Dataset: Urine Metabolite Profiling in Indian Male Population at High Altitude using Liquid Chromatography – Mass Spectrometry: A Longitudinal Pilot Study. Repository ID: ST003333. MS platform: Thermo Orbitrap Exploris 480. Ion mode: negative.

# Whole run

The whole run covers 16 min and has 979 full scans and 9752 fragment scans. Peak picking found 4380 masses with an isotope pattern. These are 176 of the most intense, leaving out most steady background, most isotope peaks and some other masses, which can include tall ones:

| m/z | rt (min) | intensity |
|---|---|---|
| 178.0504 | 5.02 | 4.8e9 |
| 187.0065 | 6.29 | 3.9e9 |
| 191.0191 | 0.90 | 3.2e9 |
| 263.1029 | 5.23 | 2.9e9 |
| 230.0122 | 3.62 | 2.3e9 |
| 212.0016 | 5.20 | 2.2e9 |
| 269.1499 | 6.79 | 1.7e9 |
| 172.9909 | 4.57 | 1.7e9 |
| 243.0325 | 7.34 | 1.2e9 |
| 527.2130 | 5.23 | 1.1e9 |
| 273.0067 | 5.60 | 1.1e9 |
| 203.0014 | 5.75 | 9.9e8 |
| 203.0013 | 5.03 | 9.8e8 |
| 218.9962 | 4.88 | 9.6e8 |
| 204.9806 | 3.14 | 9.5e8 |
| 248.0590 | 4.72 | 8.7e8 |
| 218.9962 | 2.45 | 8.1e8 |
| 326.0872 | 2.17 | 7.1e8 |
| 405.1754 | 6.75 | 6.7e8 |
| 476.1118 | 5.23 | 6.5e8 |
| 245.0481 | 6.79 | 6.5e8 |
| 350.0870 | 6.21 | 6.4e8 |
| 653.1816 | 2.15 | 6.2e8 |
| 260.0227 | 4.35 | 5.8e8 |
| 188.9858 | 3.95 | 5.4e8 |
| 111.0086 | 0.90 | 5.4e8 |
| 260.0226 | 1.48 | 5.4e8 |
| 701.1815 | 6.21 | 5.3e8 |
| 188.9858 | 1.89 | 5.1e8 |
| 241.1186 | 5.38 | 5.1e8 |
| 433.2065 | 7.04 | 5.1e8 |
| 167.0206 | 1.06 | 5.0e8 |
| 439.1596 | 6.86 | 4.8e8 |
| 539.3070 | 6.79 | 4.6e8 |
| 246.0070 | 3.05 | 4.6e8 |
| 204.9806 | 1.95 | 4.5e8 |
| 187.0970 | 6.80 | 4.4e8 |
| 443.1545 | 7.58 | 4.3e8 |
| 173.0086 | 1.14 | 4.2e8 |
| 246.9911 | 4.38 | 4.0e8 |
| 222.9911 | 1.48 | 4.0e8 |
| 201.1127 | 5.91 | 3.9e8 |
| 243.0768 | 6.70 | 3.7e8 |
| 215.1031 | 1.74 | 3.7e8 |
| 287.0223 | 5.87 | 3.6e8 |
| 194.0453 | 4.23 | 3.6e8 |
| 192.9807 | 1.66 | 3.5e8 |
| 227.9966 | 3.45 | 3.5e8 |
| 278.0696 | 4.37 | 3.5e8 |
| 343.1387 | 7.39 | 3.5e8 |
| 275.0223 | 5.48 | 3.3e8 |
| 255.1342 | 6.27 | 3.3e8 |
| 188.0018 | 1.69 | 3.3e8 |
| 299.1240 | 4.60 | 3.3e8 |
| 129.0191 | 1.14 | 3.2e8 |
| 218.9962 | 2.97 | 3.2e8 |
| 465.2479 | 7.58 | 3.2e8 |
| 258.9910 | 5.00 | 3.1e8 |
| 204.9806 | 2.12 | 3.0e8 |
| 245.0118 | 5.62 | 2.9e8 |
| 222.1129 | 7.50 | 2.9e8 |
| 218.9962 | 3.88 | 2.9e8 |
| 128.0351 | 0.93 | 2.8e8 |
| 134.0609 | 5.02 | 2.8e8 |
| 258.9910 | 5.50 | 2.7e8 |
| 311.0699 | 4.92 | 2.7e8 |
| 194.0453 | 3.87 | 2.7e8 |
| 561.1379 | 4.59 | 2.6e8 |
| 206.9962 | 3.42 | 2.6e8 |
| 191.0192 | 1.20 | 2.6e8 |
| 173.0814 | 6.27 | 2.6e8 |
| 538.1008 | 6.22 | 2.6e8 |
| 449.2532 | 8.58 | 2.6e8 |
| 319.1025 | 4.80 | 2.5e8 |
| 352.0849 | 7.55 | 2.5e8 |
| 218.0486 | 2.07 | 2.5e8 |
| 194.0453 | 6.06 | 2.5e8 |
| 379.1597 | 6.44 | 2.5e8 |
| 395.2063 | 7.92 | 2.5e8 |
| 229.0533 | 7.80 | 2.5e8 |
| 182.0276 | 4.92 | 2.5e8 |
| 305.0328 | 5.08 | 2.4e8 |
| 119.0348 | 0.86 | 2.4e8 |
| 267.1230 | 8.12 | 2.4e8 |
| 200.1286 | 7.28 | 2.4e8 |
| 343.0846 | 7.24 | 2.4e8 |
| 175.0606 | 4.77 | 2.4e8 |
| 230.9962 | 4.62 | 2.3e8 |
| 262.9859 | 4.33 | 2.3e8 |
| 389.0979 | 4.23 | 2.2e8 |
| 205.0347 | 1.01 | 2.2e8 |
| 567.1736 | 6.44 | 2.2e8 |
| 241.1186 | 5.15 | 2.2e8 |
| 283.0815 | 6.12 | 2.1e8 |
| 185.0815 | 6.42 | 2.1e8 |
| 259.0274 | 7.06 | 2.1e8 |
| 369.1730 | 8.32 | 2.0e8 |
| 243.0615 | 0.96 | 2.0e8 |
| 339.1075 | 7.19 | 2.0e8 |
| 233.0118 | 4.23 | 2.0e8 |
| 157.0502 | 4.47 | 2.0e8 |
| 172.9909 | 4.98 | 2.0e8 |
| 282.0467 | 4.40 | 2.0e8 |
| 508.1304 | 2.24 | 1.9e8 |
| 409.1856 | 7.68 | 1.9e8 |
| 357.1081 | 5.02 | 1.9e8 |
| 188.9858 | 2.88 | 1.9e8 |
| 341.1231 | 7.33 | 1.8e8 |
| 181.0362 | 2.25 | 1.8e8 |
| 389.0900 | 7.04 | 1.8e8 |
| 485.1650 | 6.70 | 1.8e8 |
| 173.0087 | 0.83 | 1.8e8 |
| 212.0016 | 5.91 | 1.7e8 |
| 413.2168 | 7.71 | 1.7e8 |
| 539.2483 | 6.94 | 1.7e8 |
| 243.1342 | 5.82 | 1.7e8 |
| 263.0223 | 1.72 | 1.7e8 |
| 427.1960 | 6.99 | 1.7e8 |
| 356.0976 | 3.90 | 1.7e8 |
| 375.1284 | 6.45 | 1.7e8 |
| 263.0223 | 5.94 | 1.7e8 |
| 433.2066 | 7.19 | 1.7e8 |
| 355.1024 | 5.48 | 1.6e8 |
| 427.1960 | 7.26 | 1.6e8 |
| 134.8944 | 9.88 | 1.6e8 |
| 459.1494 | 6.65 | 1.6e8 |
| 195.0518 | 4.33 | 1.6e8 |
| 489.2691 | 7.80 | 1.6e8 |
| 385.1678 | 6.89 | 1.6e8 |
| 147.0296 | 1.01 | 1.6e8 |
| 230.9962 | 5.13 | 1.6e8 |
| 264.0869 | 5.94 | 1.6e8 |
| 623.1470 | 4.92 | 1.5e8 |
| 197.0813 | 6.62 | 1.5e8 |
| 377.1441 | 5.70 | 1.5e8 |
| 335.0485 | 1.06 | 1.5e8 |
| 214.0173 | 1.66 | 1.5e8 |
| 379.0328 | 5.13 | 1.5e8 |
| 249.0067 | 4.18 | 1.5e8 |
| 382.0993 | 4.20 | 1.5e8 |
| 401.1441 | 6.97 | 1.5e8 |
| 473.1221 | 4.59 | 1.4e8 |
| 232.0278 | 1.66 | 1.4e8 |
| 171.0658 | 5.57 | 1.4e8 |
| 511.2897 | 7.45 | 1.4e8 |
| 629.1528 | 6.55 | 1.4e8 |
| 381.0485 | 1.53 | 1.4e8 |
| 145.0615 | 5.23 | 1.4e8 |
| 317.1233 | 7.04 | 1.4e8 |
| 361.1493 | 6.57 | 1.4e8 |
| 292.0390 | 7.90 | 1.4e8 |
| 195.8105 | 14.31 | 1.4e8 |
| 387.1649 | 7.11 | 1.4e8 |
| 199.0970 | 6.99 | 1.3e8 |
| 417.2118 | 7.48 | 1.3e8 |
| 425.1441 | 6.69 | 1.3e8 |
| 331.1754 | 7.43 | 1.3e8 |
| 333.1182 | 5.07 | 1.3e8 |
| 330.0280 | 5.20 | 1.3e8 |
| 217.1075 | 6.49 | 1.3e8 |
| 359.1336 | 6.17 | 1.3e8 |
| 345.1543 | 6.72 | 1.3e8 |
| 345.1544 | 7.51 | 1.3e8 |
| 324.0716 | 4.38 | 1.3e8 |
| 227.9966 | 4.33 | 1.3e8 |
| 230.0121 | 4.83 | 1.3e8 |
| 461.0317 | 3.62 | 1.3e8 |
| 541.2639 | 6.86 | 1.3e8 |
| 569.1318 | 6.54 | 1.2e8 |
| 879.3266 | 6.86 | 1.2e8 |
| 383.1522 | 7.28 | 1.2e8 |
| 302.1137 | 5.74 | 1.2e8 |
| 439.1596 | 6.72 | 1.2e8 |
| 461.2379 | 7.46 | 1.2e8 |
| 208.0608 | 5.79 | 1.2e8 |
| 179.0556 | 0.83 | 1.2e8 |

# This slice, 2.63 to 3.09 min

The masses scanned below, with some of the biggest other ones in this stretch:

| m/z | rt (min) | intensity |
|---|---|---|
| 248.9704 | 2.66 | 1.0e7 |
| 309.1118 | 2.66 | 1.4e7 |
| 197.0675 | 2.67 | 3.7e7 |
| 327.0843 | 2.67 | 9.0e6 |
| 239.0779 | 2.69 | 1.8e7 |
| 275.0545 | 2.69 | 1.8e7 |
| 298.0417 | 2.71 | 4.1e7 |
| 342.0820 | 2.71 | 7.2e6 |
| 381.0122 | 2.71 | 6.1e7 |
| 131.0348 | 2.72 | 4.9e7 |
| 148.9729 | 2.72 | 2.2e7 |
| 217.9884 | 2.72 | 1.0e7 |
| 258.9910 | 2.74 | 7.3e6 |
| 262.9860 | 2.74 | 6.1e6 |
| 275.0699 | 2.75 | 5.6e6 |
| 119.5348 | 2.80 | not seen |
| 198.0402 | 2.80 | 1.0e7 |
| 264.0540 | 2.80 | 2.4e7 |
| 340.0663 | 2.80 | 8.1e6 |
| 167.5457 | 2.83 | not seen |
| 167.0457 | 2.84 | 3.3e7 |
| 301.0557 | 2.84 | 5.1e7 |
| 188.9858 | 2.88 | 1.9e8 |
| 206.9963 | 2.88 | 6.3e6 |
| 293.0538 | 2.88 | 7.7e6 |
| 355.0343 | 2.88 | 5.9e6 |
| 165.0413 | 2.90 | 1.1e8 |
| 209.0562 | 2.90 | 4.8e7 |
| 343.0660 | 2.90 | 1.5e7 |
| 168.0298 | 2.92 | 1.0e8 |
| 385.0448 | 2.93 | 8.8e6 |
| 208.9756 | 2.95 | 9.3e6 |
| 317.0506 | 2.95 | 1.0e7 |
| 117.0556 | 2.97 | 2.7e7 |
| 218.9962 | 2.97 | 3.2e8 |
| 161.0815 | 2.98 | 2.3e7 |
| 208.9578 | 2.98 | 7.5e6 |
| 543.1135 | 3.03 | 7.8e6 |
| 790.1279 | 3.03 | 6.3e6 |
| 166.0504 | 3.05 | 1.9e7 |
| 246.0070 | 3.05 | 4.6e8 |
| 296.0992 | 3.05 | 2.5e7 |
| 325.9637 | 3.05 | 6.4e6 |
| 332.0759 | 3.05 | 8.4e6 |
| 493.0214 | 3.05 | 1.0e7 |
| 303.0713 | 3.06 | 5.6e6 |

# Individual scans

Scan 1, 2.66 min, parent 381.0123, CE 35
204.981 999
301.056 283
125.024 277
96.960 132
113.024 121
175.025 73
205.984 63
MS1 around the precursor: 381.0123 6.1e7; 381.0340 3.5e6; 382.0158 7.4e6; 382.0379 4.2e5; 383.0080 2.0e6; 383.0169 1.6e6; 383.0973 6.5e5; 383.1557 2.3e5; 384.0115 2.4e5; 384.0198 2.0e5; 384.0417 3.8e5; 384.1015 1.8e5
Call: Likely formula C12H14O12S ([M-H]-, ion C12H13O12S-). Class: Organooxygen compounds.
Assigned peaks: 96.960 HO4S-; 113.024 C5H5O3-; 125.024 C6H5O3-; 175.025 C6H7O6-; 204.981 C6H5O6S- loss of C6H8O6; 301.056 C12H13O9- loss of SO3

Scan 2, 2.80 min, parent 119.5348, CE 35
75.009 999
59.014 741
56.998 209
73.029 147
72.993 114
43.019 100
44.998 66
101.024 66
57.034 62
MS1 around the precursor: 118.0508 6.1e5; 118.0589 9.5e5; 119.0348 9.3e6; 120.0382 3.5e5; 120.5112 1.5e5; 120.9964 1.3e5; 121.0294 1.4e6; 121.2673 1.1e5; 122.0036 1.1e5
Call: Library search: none. Formula: undetermined.

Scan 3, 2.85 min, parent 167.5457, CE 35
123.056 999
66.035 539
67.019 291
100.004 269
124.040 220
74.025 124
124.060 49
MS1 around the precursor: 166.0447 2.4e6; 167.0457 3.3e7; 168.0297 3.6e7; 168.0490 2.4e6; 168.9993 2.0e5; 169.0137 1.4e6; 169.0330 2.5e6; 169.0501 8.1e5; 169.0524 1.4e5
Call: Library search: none. Formula: undetermined.

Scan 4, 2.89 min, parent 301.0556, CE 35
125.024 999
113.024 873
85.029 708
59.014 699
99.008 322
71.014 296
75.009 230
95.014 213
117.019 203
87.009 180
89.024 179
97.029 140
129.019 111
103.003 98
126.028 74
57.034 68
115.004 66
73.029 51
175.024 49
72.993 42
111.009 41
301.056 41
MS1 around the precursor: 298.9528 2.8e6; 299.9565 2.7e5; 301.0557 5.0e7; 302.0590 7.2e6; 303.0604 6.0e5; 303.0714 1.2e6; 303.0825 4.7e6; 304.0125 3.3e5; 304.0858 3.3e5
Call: Composition C12H13O9-; not identified further. Class: Organooxygen compounds.
Assigned peaks: 57.034 C3H5O-; 59.014 C2H3O2-; 71.014 C3H3O2-; 72.993 C2HO3-; 73.029 C3H5O2-; 75.009 C2H3O3-; 85.029 C4H5O2-; 87.009 C3H3O3-; 89.024 C3H5O3-; 95.014 C5H3O2-; 97.029 C5H5O2-; 99.008 C4H3O3-; 103.003 C3H3O4- loss of C9H10O5; 111.009 C5H3O3- loss of C7H10O6; 113.024 C5H5O3- loss of C7H8O6; 115.004 C4H3O4- loss of C8H10O5; 117.019 C4H5O4- loss of C8H8O5; 125.024 C6H5O3- loss of C6H8O6; 129.019 C5H5O4- loss of C7H8O5; 175.024 C6H7O6- loss of C6H6O3; 301.056 C12H13O9- precursor

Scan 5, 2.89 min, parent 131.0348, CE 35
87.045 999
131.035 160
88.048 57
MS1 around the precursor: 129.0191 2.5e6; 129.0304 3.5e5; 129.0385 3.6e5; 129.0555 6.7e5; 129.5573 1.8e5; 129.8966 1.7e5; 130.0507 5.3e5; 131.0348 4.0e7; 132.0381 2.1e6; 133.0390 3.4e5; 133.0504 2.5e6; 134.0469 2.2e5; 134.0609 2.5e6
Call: Likely formula C5H8O4 ([M-H]-, ion C5H7O4-). Class: Fatty Acyls.
Assigned peaks: 87.045 C4H7O2- loss of CO2; 131.035 C5H7O4- precursor
Possible structures for C5H8O4 [M-H]- (probability): 0.33 Methylsuccinic acid, CC(CC(=O)O)C(=O)O; 0.16 Glutaric acid, O=C(O)CCCC(=O)O; 0.51 not listed

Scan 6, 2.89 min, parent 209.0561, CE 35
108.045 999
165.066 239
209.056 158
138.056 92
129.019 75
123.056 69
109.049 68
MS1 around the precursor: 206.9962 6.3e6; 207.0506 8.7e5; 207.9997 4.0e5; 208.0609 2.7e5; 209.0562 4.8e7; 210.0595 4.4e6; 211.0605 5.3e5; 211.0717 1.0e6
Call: Likely formula C9H10N2O4 ([M-H]-, ion C9H9N2O4-). Class: Carboxylic acids and derivatives.
Assigned peaks: 108.045 C6H6NO- loss of C3H3NO3; 123.056 C6H7N2O- loss of C3H2O3; 129.019 C5H5O4- loss of C4H4N2; 138.056 C7H8NO2- loss of C2HNO2; 165.066 C8H9N2O2- loss of CO2; 209.056 C9H9N2O4- precursor

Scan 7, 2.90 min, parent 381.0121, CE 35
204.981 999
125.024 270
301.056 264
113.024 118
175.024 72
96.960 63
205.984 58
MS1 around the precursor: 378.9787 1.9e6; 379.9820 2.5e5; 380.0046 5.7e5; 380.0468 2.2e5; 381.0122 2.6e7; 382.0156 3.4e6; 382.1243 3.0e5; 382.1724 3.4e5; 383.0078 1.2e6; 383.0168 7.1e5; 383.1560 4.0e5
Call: Likely formula C12H14O12S ([M-H]-, ion C12H13O12S-). Class: Organooxygen compounds.
Assigned peaks: 96.960 HO4S-; 113.024 C5H5O3-; 125.024 C6H5O3-; 175.024 C6H7O6-; 204.981 C6H5O6S- loss of C6H8O6; 301.056 C12H13O9- loss of SO3

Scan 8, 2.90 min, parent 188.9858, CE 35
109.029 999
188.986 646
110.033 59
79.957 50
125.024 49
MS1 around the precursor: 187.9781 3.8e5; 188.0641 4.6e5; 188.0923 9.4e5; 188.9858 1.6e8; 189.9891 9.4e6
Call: Likely formula C6H6O5S ([M-H]-, ion C6H5O5S-).
Assigned peaks: 109.029 C6H5O2- loss of SO3; 125.024 C6H5O3- loss of O2S; 188.986 C6H5O5S- precursor
Possible structures for C6H6O5S [M-H]- (probability): 0.08 Pyrocatechol sulfate, O=S(=O)(O)Oc1ccccc1O; 0.08 resorcinol sulfate, O=S(=O)(O)Oc1cccc(O)c1; 0.04 Quinol sulfate, O=S(=O)(O)Oc1ccc(O)cc1; 0.80 not listed

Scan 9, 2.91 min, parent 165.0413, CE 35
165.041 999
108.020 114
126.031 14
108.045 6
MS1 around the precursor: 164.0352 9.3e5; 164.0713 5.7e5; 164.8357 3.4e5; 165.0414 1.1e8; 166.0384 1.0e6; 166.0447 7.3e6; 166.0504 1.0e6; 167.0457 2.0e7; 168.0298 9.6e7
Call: Tentatively 1-Methylxanthine, Cn1c(=O)[nH]c2nc[nH]c2c1=O or a related isomer (C6H6N4O2, [M-H]-).
Assigned peaks: 108.020 C4H2N3O- loss of C2H3NO; 126.031 C4H4N3O2- loss of C2HN; 165.041 C6H5N4O2- precursor
Possible structures for C6H6N4O2 [M-H]- (probability): 0.29 1-Methylxanthine, Cn1c(=O)[nH]c2nc[nH]c2c1=O; 0.71 not listed

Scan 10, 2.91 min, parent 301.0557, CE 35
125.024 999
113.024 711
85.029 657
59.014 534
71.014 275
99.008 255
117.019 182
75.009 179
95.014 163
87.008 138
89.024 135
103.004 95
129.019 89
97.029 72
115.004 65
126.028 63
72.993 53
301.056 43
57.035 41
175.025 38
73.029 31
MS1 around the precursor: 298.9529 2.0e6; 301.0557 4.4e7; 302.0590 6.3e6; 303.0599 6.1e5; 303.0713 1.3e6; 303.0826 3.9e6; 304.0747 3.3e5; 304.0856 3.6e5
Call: Composition C12H13O9-; not identified further. Class: Organooxygen compounds.
Assigned peaks: 57.035 C3H5O-; 59.014 C2H3O2-; 71.014 C3H3O2-; 72.993 C2HO3-; 75.009 C2H3O3-; 85.029 C4H5O2-; 87.008 C3H3O3-; 89.024 C3H5O3-; 95.014 C5H3O2-; 97.029 C5H5O2-; 99.008 C4H3O3-; 103.004 C3H3O4- loss of C9H10O5; 113.024 C5H5O3- loss of C7H8O6; 115.004 C4H3O4- loss of C8H10O5; 117.019 C4H5O4- loss of C8H8O5; 125.024 C6H5O3- loss of C6H8O6; 129.019 C5H5O4- loss of C7H8O5; 301.056 C12H13O9- precursor

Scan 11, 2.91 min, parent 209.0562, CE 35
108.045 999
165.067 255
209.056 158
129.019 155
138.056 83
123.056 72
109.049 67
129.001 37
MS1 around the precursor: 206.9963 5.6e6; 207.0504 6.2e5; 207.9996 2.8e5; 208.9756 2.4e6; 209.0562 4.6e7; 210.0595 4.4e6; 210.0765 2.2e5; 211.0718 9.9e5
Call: Likely formula C9H10N2O4 ([M-H]-, ion C9H9N2O4-).
Assigned peaks: 108.045 C6H6NO- loss of C3H3NO3; 123.056 C6H7N2O- loss of C3H2O3; 129.019 C5H5O4- loss of C4H4N2; 138.056 C7H8NO2- loss of C2HNO2; 165.067 C8H9N2O2- loss of CO2; 209.056 C9H9N2O4- precursor

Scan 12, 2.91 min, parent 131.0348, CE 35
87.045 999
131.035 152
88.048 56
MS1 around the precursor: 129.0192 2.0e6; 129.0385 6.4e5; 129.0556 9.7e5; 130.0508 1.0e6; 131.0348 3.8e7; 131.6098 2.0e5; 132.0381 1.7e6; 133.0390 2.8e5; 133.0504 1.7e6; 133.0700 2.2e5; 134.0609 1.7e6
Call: Likely formula C5H8O4 ([M-H]-, ion C5H7O4-). Class: Fatty Acyls.
Assigned peaks: 87.045 C4H7O2- loss of CO2; 131.035 C5H7O4- precursor
Possible structures for C5H8O4 [M-H]- (probability): 0.33 Methylsuccinic acid, CC(CC(=O)O)C(=O)O; 0.16 Glutaric acid, O=C(O)CCCC(=O)O; 0.51 not listed

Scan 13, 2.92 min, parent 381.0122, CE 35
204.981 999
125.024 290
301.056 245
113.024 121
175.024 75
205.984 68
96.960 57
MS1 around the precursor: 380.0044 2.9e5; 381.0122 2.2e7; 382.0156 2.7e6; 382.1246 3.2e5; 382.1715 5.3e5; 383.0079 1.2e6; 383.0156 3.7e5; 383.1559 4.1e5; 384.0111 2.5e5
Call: Likely formula C12H14O12S ([M-H]-, ion C12H13O12S-). Class: Organooxygen compounds.
Assigned peaks: 96.960 HO4S-; 113.024 C5H5O3-; 125.024 C6H5O3-; 175.024 C6H7O6-; 204.981 C6H5O6S- loss of C6H8O6; 301.056 C12H13O9- loss of SO3

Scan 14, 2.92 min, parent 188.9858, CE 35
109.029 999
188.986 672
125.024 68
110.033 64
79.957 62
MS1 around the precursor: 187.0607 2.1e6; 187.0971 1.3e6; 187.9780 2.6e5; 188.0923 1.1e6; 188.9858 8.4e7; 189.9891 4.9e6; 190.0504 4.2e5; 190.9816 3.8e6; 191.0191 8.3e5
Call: Likely formula C6H6O5S ([M-H]-, ion C6H5O5S-).
Assigned peaks: 109.029 C6H5O2- loss of SO3; 125.024 C6H5O3- loss of O2S; 188.986 C6H5O5S- precursor
Possible structures for C6H6O5S [M-H]- (probability): 0.08 Pyrocatechol sulfate, O=S(=O)(O)Oc1ccccc1O; 0.08 resorcinol sulfate, O=S(=O)(O)Oc1cccc(O)c1; 0.04 Quinol sulfate, O=S(=O)(O)Oc1ccc(O)cc1; 0.80 not listed

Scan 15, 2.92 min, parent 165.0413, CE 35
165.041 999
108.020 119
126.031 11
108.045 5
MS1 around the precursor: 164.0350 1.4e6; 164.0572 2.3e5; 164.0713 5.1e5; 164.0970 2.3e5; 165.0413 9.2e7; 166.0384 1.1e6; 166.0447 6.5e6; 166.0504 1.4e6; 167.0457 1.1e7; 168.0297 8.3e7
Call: Composition C6H5N4O2-; not identified further.
Assigned peaks: 108.020 C4H2N3O- loss of C2H3NO; 126.031 C4H4N3O2- loss of C2HN; 165.041 C6H5N4O2- precursor

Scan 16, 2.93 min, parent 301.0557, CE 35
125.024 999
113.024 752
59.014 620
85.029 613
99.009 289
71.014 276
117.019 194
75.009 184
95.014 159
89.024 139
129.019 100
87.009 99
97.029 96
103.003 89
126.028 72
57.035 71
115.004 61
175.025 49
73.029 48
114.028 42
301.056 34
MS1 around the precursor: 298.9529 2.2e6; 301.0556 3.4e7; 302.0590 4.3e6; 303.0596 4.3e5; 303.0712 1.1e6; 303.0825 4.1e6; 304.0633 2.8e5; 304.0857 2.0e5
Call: Composition C12H13O9-; not identified further.
Assigned peaks: 57.035 C3H5O-; 59.014 C2H3O2-; 71.014 C3H3O2-; 73.029 C3H5O2-; 75.009 C2H3O3-; 85.029 C4H5O2-; 87.009 C3H3O3-; 89.024 C3H5O3-; 95.014 C5H3O2-; 97.029 C5H5O2-; 99.009 C4H3O3-; 103.003 C3H3O4- loss of C9H10O5; 113.024 C5H5O3- loss of C7H8O6; 115.004 C4H3O4- loss of C8H10O5; 117.019 C4H5O4- loss of C8H8O5; 125.024 C6H5O3- loss of C6H8O6; 129.019 C5H5O4- loss of C7H8O5; 175.025 C6H7O6- loss of C6H6O3; 301.056 C12H13O9- precursor

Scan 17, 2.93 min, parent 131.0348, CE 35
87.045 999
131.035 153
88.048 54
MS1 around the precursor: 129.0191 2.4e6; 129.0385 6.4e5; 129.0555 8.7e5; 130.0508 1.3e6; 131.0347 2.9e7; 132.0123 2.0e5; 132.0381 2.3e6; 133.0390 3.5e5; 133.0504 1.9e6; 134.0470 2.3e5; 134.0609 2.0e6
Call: Likely formula C5H8O4 ([M-H]-, ion C5H7O4-). Class: Fatty Acyls.
Assigned peaks: 87.045 C4H7O2- loss of CO2; 131.035 C5H7O4- precursor
Possible structures for C5H8O4 [M-H]- (probability): 0.33 Methylsuccinic acid, CC(CC(=O)O)C(=O)O; 0.16 Glutaric acid, O=C(O)CCCC(=O)O; 0.51 not listed

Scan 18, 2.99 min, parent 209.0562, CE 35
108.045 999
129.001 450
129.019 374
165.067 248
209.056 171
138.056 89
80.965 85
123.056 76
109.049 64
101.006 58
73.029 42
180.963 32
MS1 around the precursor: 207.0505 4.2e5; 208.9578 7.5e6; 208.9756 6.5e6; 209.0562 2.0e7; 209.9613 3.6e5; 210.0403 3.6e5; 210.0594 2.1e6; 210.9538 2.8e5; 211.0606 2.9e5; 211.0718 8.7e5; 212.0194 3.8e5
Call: Likely formula C9H10N2O4 ([M-H]-, ion C9H9N2O4-).
Assigned peaks: 73.029 C3H5O2- loss of C6H4N2O2; 108.045 C6H6NO- loss of C3H3NO3; 123.056 C6H7N2O- loss of C3H2O3; 129.019 C5H5O4- loss of C4H4N2; 138.056 C7H8NO2- loss of C2HNO2; 165.067 C8H9N2O2- loss of CO2; 209.056 C9H9N2O4- precursor

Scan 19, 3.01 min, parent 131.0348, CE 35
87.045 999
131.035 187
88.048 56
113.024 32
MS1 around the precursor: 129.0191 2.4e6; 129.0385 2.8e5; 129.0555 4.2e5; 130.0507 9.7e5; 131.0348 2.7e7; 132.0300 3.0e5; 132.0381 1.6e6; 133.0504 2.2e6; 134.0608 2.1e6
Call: Likely formula C5H8O4 ([M-H]-, ion C5H7O4-). Class: Fatty Acyls.
Assigned peaks: 87.045 C4H7O2- loss of CO2; 131.035 C5H7O4- precursor
Possible structures for C5H8O4 [M-H]- (probability): 0.33 Methylsuccinic acid, CC(CC(=O)O)C(=O)O; 0.16 Glutaric acid, O=C(O)CCCC(=O)O; 0.51 not listed

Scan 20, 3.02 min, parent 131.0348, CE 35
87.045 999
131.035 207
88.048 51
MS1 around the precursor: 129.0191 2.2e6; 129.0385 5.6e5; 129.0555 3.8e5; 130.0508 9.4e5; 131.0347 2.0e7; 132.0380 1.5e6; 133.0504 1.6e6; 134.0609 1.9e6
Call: Likely formula C5H8O4 ([M-H]-, ion C5H7O4-). Class: Fatty Acyls.
Assigned peaks: 87.045 C4H7O2- loss of CO2; 131.035 C5H7O4- precursor
Possible structures for C5H8O4 [M-H]- (probability): 0.33 Methylsuccinic acid, CC(CC(=O)O)C(=O)O; 0.16 Glutaric acid, O=C(O)CCCC(=O)O; 0.51 not listed

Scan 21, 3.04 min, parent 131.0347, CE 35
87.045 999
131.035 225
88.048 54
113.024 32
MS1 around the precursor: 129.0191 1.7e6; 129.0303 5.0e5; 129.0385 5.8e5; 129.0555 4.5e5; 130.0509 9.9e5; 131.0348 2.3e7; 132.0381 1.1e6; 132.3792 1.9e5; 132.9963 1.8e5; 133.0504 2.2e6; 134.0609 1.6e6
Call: Likely formula C5H8O4 ([M-H]-, ion C5H7O4-).
Assigned peaks: 87.045 C4H7O2- loss of CO2; 131.035 C5H7O4- precursor
Possible structures for C5H8O4 [M-H]- (probability): 0.33 Methylsuccinic acid, CC(CC(=O)O)C(=O)O; 0.16 Glutaric acid, O=C(O)CCCC(=O)O; 0.51 not listed

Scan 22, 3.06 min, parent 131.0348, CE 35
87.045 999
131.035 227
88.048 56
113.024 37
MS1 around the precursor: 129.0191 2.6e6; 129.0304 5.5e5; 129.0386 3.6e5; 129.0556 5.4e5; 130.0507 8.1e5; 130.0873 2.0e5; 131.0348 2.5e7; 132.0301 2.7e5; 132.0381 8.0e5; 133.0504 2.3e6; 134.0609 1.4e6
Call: Likely formula C5H8O4 ([M-H]-, ion C5H7O4-). Class: Fatty Acyls.
Assigned peaks: 87.045 C4H7O2- loss of CO2; 131.035 C5H7O4- precursor
Possible structures for C5H8O4 [M-H]- (probability): 0.33 Methylsuccinic acid, CC(CC(=O)O)C(=O)O; 0.16 Glutaric acid, O=C(O)CCCC(=O)O; 0.51 not listed

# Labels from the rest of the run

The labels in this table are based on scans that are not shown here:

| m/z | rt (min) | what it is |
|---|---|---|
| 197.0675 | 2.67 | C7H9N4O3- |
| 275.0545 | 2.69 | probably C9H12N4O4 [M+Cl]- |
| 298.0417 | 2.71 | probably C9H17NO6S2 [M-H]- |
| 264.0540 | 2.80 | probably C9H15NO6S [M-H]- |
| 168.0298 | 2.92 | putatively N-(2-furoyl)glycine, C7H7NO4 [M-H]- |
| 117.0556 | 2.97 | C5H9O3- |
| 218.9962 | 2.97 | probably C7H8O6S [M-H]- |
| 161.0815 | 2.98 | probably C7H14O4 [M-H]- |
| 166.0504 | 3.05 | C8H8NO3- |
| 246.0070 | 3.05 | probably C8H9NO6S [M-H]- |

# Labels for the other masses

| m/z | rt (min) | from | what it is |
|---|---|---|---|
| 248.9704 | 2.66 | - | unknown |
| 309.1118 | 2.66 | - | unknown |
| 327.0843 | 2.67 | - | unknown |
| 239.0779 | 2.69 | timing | probably [M-H]- of the molecule that gives 275.0545 (C9H12N4O4) |
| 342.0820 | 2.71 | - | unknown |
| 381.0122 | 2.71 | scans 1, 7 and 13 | probably C12H14O12S [M-H]- |
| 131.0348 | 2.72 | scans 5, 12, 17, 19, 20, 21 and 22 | probably C5H8O4 [M-H]- |
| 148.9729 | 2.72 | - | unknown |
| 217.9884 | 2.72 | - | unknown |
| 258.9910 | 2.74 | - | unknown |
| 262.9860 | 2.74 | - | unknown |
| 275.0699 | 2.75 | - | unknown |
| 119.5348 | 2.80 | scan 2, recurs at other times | unknown (perhaps background, or a peak's tail) |
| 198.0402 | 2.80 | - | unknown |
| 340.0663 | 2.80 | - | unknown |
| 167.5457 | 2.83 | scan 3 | unknown |
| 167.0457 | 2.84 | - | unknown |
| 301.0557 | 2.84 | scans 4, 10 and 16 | C12H13O9- |
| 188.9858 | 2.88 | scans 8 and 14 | probably C6H6O5S [M-H]- |
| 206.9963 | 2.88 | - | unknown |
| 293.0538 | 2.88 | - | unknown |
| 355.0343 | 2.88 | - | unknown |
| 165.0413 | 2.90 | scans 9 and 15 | tentatively 1-Methylxanthine or an isomer, C6H6N4O2 [M-H]- |
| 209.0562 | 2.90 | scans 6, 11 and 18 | probably C9H10N2O4 [M-H]- |
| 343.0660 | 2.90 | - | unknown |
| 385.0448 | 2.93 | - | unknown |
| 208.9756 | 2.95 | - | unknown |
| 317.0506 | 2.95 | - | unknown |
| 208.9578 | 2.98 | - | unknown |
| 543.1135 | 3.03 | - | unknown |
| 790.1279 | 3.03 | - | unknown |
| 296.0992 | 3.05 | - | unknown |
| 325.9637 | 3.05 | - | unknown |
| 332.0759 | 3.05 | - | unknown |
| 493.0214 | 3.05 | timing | probably [2M-H]- of the molecule that gives 246.0070 (C8H9NO6S) |
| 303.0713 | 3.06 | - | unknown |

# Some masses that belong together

- At 2.69 min, 2 masses probably come from one molecule, C9H12N4O4: 275.0545 [M+Cl]- and 239.0779 [M-H]-.
- At 3.05 min, 2 masses probably come from one molecule, C8H9NO6S: 246.0070 [M-H]- and 493.0214 [2M-H]-.